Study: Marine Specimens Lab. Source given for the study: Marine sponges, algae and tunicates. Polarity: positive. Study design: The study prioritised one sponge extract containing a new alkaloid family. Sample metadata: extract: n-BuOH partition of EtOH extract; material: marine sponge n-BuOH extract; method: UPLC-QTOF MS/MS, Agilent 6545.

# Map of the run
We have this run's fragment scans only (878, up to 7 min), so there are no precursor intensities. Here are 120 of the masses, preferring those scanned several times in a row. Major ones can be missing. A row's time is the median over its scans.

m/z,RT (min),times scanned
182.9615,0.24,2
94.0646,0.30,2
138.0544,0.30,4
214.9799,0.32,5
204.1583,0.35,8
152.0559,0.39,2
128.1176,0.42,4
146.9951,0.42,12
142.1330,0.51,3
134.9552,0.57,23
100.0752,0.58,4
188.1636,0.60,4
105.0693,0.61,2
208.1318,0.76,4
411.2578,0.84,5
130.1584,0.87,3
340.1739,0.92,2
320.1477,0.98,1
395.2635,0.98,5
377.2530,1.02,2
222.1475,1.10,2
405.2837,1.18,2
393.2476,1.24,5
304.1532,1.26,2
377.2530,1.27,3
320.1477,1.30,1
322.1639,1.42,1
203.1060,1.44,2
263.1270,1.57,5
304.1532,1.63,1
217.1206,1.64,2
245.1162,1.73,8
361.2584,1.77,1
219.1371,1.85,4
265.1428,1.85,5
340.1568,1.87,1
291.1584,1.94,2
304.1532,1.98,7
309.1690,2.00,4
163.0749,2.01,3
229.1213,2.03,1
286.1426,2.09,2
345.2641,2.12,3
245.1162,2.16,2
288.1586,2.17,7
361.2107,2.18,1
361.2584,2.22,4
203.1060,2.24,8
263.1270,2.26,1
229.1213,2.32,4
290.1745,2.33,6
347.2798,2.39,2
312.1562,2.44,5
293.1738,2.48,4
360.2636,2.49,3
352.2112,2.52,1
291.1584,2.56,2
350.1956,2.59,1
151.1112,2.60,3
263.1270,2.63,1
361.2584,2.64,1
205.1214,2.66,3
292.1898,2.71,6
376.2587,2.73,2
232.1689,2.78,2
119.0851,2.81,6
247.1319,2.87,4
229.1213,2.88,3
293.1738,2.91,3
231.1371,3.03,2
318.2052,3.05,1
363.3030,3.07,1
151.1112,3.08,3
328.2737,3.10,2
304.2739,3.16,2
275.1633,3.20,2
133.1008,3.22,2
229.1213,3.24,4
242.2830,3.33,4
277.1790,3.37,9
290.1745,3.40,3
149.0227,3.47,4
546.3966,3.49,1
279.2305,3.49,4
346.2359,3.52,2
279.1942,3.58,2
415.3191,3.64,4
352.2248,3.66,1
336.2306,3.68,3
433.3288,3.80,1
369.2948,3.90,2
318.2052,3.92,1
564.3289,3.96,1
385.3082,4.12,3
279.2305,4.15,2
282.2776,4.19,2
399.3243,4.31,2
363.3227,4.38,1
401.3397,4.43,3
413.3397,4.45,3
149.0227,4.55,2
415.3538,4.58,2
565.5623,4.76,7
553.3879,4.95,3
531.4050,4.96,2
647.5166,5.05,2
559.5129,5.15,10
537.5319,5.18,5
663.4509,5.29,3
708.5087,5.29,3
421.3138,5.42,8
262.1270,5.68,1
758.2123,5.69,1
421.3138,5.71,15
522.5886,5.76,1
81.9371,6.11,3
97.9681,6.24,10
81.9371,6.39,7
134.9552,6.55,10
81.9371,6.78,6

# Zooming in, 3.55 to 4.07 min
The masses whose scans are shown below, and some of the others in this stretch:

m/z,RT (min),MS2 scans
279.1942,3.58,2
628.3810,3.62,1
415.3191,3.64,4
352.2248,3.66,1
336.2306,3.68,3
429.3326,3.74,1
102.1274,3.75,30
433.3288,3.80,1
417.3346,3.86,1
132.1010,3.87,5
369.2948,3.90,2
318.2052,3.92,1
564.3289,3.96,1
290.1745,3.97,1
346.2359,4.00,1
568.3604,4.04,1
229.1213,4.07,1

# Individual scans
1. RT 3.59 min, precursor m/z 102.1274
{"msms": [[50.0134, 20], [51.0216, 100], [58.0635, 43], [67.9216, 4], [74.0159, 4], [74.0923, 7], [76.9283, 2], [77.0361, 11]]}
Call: Composition C6H16N+; not identified further. This scan alone may not settle the call.

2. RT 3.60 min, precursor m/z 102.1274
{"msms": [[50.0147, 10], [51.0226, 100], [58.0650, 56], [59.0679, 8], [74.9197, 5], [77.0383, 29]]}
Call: C6H16N+; most likely C6H15N as [M+H]+. No structure assigned.

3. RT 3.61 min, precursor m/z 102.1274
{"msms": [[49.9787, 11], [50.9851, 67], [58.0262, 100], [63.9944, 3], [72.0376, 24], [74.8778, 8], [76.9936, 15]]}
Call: Best ion formula, uncertain: C6H16N+. Much of the strong signal is not assigned to this ion.

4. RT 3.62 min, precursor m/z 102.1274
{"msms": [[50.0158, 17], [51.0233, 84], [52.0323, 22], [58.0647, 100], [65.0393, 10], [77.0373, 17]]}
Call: C6H16N+; most likely C6H15N as [M+H]+. No structure assigned.

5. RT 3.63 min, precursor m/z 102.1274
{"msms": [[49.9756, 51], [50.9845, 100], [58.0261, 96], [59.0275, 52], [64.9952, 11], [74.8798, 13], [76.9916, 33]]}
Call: Best ion formula, uncertain: C6H16N+. Much of the strong signal is not assigned to this ion.

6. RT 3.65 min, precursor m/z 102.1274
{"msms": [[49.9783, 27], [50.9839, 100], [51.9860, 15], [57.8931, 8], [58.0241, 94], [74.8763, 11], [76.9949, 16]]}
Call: Best ion formula, uncertain: C6H16N+. Much of the strong signal is not assigned to this ion.

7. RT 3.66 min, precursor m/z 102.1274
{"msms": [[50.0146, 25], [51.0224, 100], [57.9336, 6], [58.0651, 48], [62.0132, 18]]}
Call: C6H16N+; most likely C6H15N as [M+H]+. No structure assigned.

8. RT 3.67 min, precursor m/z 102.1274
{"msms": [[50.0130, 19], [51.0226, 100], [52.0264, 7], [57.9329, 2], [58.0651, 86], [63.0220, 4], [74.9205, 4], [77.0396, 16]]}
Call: C6H16N+; most likely C6H15N as [M+H]+. No structure assigned.

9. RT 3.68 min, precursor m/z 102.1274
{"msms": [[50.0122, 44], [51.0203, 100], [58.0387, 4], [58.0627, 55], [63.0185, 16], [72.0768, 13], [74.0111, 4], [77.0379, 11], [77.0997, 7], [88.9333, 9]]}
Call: Composition C6H16N+; not identified further. This scan alone may not settle the call. Much of the strong signal is not assigned to this ion.

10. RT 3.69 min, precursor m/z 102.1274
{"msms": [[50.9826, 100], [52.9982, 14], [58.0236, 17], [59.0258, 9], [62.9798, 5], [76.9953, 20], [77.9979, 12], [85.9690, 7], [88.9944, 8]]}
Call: Best ion formula, uncertain: C6H16N+. Much of the strong signal is not assigned to this ion.

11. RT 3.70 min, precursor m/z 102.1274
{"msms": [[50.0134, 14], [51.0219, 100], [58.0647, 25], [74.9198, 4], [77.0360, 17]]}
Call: C6H16N+; most likely C6H15N as [M+H]+. No structure assigned.

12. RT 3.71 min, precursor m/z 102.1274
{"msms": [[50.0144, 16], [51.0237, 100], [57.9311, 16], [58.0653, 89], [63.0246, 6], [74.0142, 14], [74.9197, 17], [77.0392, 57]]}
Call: C6H16N+; most likely C6H15N as [M+H]+. No structure assigned.

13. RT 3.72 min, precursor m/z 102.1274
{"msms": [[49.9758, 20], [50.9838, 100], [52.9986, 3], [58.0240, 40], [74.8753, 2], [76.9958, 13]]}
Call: Best ion formula, uncertain: C6H16N+. Much of the strong signal is not assigned to this ion.

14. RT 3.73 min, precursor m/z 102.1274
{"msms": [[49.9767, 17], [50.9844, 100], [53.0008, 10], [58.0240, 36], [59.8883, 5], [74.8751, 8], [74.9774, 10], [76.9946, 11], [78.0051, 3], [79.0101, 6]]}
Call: Best ion formula, uncertain: C6H16N+. Much of the strong signal is not assigned to this ion.

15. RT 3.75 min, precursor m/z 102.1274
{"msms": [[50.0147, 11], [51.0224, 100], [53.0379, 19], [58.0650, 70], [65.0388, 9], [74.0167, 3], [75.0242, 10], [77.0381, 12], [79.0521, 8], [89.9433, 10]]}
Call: C6H16N+; most likely C6H15N as [M+H]+. No structure assigned.

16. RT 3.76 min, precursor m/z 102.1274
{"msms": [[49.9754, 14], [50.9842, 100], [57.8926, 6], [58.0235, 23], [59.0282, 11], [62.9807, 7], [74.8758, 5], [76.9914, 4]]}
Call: Best ion formula, uncertain: C6H16N+. Much of the strong signal is not assigned to this ion.

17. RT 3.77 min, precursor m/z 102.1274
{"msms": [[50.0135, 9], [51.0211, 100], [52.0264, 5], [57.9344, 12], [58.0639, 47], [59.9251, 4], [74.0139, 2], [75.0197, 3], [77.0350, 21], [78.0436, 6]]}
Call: Composition C6H16N+; not identified further. This scan alone may not settle the call. Much of the strong signal is not assigned to this ion.

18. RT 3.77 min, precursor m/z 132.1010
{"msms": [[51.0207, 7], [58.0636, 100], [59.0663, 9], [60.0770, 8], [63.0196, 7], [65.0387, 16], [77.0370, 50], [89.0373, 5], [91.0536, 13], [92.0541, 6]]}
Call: Composition C6H14NO2+; not identified further. This scan alone may not settle the call. Confidence 0.98.
Fragment ions:
- 58.0636 C3H8N+ (C3H6O2 lost)
- 65.0387 C5H5+
Possible structures (probability):
- (3-hydroxy-2-oxopropyl)-trimethylazanium, C[N+](C)(C)CC(=O)CO as [M]+, p=0.04
- Alanine betaine, CC(C(=O)[O-])[N+](C)(C)C as [M]+, p=0.04
- (2-methoxy-2-oxoethyl)-trimethylazanium, COC(=O)C[N+](C)(C)C as [M]+, p=0.03
- not listed, p=0.89

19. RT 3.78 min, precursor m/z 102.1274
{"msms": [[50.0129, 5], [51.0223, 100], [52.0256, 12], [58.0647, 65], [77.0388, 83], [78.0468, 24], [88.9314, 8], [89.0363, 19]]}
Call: Best ion formula, uncertain: C6H16N+. This scan alone may not settle the call.

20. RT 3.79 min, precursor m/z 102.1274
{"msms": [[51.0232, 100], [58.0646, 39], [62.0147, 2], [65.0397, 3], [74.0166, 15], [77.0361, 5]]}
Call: C6H16N+; most likely C6H15N as [M+H]+. No structure assigned.

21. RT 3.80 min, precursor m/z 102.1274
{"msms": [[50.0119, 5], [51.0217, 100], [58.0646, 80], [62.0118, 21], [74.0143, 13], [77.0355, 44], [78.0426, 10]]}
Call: Composition C6H16N+; not identified further. This scan alone may not settle the call.

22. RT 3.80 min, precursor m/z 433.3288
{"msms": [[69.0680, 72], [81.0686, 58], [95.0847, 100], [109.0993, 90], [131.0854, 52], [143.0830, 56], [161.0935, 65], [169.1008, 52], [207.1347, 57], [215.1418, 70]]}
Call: Best ion formula, uncertain: C27H45O4+. Much of the strong signal is not assigned to this ion.

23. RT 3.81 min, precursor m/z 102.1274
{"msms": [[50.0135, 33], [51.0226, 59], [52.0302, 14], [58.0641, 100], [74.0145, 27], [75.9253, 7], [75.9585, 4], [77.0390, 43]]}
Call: C6H16N+; most likely C6H15N as [M+H]+. No structure assigned.

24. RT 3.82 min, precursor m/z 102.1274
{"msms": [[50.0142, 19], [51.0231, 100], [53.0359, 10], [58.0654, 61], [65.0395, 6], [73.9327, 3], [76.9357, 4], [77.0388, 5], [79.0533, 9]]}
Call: C6H16N+; most likely C6H15N as [M+H]+. No structure assigned.

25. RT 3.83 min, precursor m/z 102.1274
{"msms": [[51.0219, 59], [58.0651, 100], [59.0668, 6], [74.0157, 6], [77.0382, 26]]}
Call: C6H16N+; most likely C6H15N as [M+H]+. No structure assigned. Confidence 0.93. Likely class: Organonitrogen compounds.
Fragment ions:
- 58.0651 C3H8N+ (C3H8 lost)
Possible structures for C6H15N [M+H]+ (probability):
- Triethylamine, CCN(CC)CC, p=0.25
- 1,3-Dimethylbutylamine, CC(C)CC(C)N, p=0.11
- N,N-dimethylbutylamine, CCCCN(C)C, p=0.08
- not listed, p=0.56

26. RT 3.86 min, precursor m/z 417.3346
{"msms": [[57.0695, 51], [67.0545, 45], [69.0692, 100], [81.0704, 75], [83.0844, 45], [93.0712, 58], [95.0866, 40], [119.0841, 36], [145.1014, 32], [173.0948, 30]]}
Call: C27H45O3+; most likely C27H44O3 as [M+H]+. No structure assigned. Confidence 0.83. Likely class: Steroids and steroid derivatives.
Fragment ions:
- 57.0695 C4H9+
- 67.0545 C5H7+
- 69.0692 C5H9+
- 81.0704 C6H9+
- 83.0844 C6H11+
- 93.0712 C7H9+
- 95.0866 C7H11+
- 119.0841 C9H11+
- 145.1014 C11H13+
- 173.0948 C12H13O+
Possible structures for C27H44O3 [M+H]+ (probability):
- CC(C)CCCC(C)C1CCC2C3=CC(=O)C4CC(O)C(O)CC4(C)C3CCC21C, p=0.16
- CC(C)CCCC(C)C1CCC2C3C(=O)C=C4CC(O)CC(O)C4(C)C3CCC12C, p=0.09
- CC(C)CCCC(C)C1CCC2C3C(=O)C=C4CC(O)C(O)CC4(C)C3CCC12C, p=0.05
- C=C1C(=CC=C2CCCC3(C)C2CCC3C(C)CCCC(C)C)CC(O)C(O)C1O, p=0.04
- not listed, p=0.66

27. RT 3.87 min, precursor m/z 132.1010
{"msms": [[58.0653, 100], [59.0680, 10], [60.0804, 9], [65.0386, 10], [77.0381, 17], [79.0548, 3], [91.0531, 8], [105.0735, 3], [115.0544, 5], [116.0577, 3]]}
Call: C6H14NO2+; most likely C6H13NO2 as [M+H]+. No structure assigned. Confidence 0.72.
Fragment ions:
- 58.0653 C3H8N+ (C3H6O2 lost)
- 60.0804 C3H10N+ (C3H4O2 lost)
- 65.0386 C5H5+
Possible structures (probability):
- Alanine betaine, CC(C(=O)[O-])[N+](C)(C)C as [M+H]+, p=0.32
- (2-methoxy-2-oxoethyl)-trimethylazanium, COC(=O)C[N+](C)(C)C as [M]+, p=0.07
- Beta-alanine betaine, C[N+](C)(C)CCC(=O)[O-] as [M+H]+, p=0.04
- (3-hydroxy-2-oxopropyl)-trimethylazanium, C[N+](C)(C)CC(=O)CO as [M]+, p=0.04
- not listed, p=0.53

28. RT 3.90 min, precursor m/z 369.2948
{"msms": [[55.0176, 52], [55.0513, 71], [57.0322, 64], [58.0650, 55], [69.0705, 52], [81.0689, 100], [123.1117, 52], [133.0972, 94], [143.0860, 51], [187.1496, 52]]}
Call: Fragments with one fitting formula: 143.0860 C11H11+, 69.0705 C5H9+, 58.0650 C3H8N+, 57.0322 C3H5O+, 55.0176 C3H3O+. No confident formula. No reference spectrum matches.

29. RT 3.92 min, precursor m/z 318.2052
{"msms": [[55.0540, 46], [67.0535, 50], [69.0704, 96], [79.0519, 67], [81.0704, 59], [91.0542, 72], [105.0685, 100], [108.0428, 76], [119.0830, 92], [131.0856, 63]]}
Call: Best ion formula, uncertain: C19H28NO3+. Confidence 0.81.
Fragment ions:
- 55.0540 C4H7+
- 67.0535 C5H7+
- 69.0704 C5H9+
- 81.0704 C6H9+
- 91.0542 C7H7+
- 105.0685 C8H9+
- 108.0428 C6H6NO+
- 131.0856 C10H11+ (C9H17NO3 lost)

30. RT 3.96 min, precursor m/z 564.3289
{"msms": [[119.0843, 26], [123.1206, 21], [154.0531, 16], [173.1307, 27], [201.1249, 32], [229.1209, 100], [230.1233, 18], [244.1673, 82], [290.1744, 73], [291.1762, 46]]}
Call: No confident formula. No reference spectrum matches.

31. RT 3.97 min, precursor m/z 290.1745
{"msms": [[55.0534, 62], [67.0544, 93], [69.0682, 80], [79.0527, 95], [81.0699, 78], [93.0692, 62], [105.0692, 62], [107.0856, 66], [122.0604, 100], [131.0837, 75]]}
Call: Best ion formula, uncertain: C17H24NO3+. Confidence 0.59.
Fragment ions:
- 55.0534 C4H7+
- 67.0544 C5H7+
- 79.0527 C6H7+
- 81.0699 C6H9+
- 93.0692 C7H9+ (C10H15NO3 lost)
- 105.0692 C8H9+ (C9H15NO3 lost)
- 107.0856 C8H11+ (C9H13NO3 lost)
- 122.0604 C7H8NO+ (C10H16O2 lost)

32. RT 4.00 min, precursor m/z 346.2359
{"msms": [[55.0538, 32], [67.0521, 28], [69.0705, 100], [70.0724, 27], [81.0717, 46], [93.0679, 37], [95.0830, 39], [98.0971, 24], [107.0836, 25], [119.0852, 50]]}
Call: Best ion formula, uncertain: C21H32NO3+. Much of the strong signal is not assigned to this ion.

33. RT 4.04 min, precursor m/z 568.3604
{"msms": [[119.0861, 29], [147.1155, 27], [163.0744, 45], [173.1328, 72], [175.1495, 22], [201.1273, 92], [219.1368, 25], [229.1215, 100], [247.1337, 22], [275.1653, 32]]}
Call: Fragments with one fitting formula: 173.1328 C13H17+, 119.0861 C9H11+. Tentative formulas, best first: C27H55NO9P+, score 0.47. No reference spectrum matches.

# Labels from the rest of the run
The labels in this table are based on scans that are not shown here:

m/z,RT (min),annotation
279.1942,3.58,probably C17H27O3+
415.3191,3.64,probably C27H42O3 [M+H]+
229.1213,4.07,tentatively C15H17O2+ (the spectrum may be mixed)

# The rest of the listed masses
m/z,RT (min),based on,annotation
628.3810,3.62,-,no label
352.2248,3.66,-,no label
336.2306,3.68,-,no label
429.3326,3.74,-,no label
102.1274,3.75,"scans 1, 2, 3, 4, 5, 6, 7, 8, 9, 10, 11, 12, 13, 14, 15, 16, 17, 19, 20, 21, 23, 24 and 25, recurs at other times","probably C6H15N [M+H]+ (perhaps background, or a peak's tail)"
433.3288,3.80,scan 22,tentatively C27H45O4+ (the spectrum may be mixed)
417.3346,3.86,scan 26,probably C27H44O3 [M+H]+
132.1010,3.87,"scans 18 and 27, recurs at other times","probably C6H13NO2 [M+H]+ (perhaps background, or a peak's tail)"
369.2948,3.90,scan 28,no label
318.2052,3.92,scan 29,tentatively C19H28NO3+
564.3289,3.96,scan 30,no label
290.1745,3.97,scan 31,tentatively C17H24NO3+
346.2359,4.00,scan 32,tentatively C21H32NO3+ (the spectrum may be mixed)
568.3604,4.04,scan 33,no label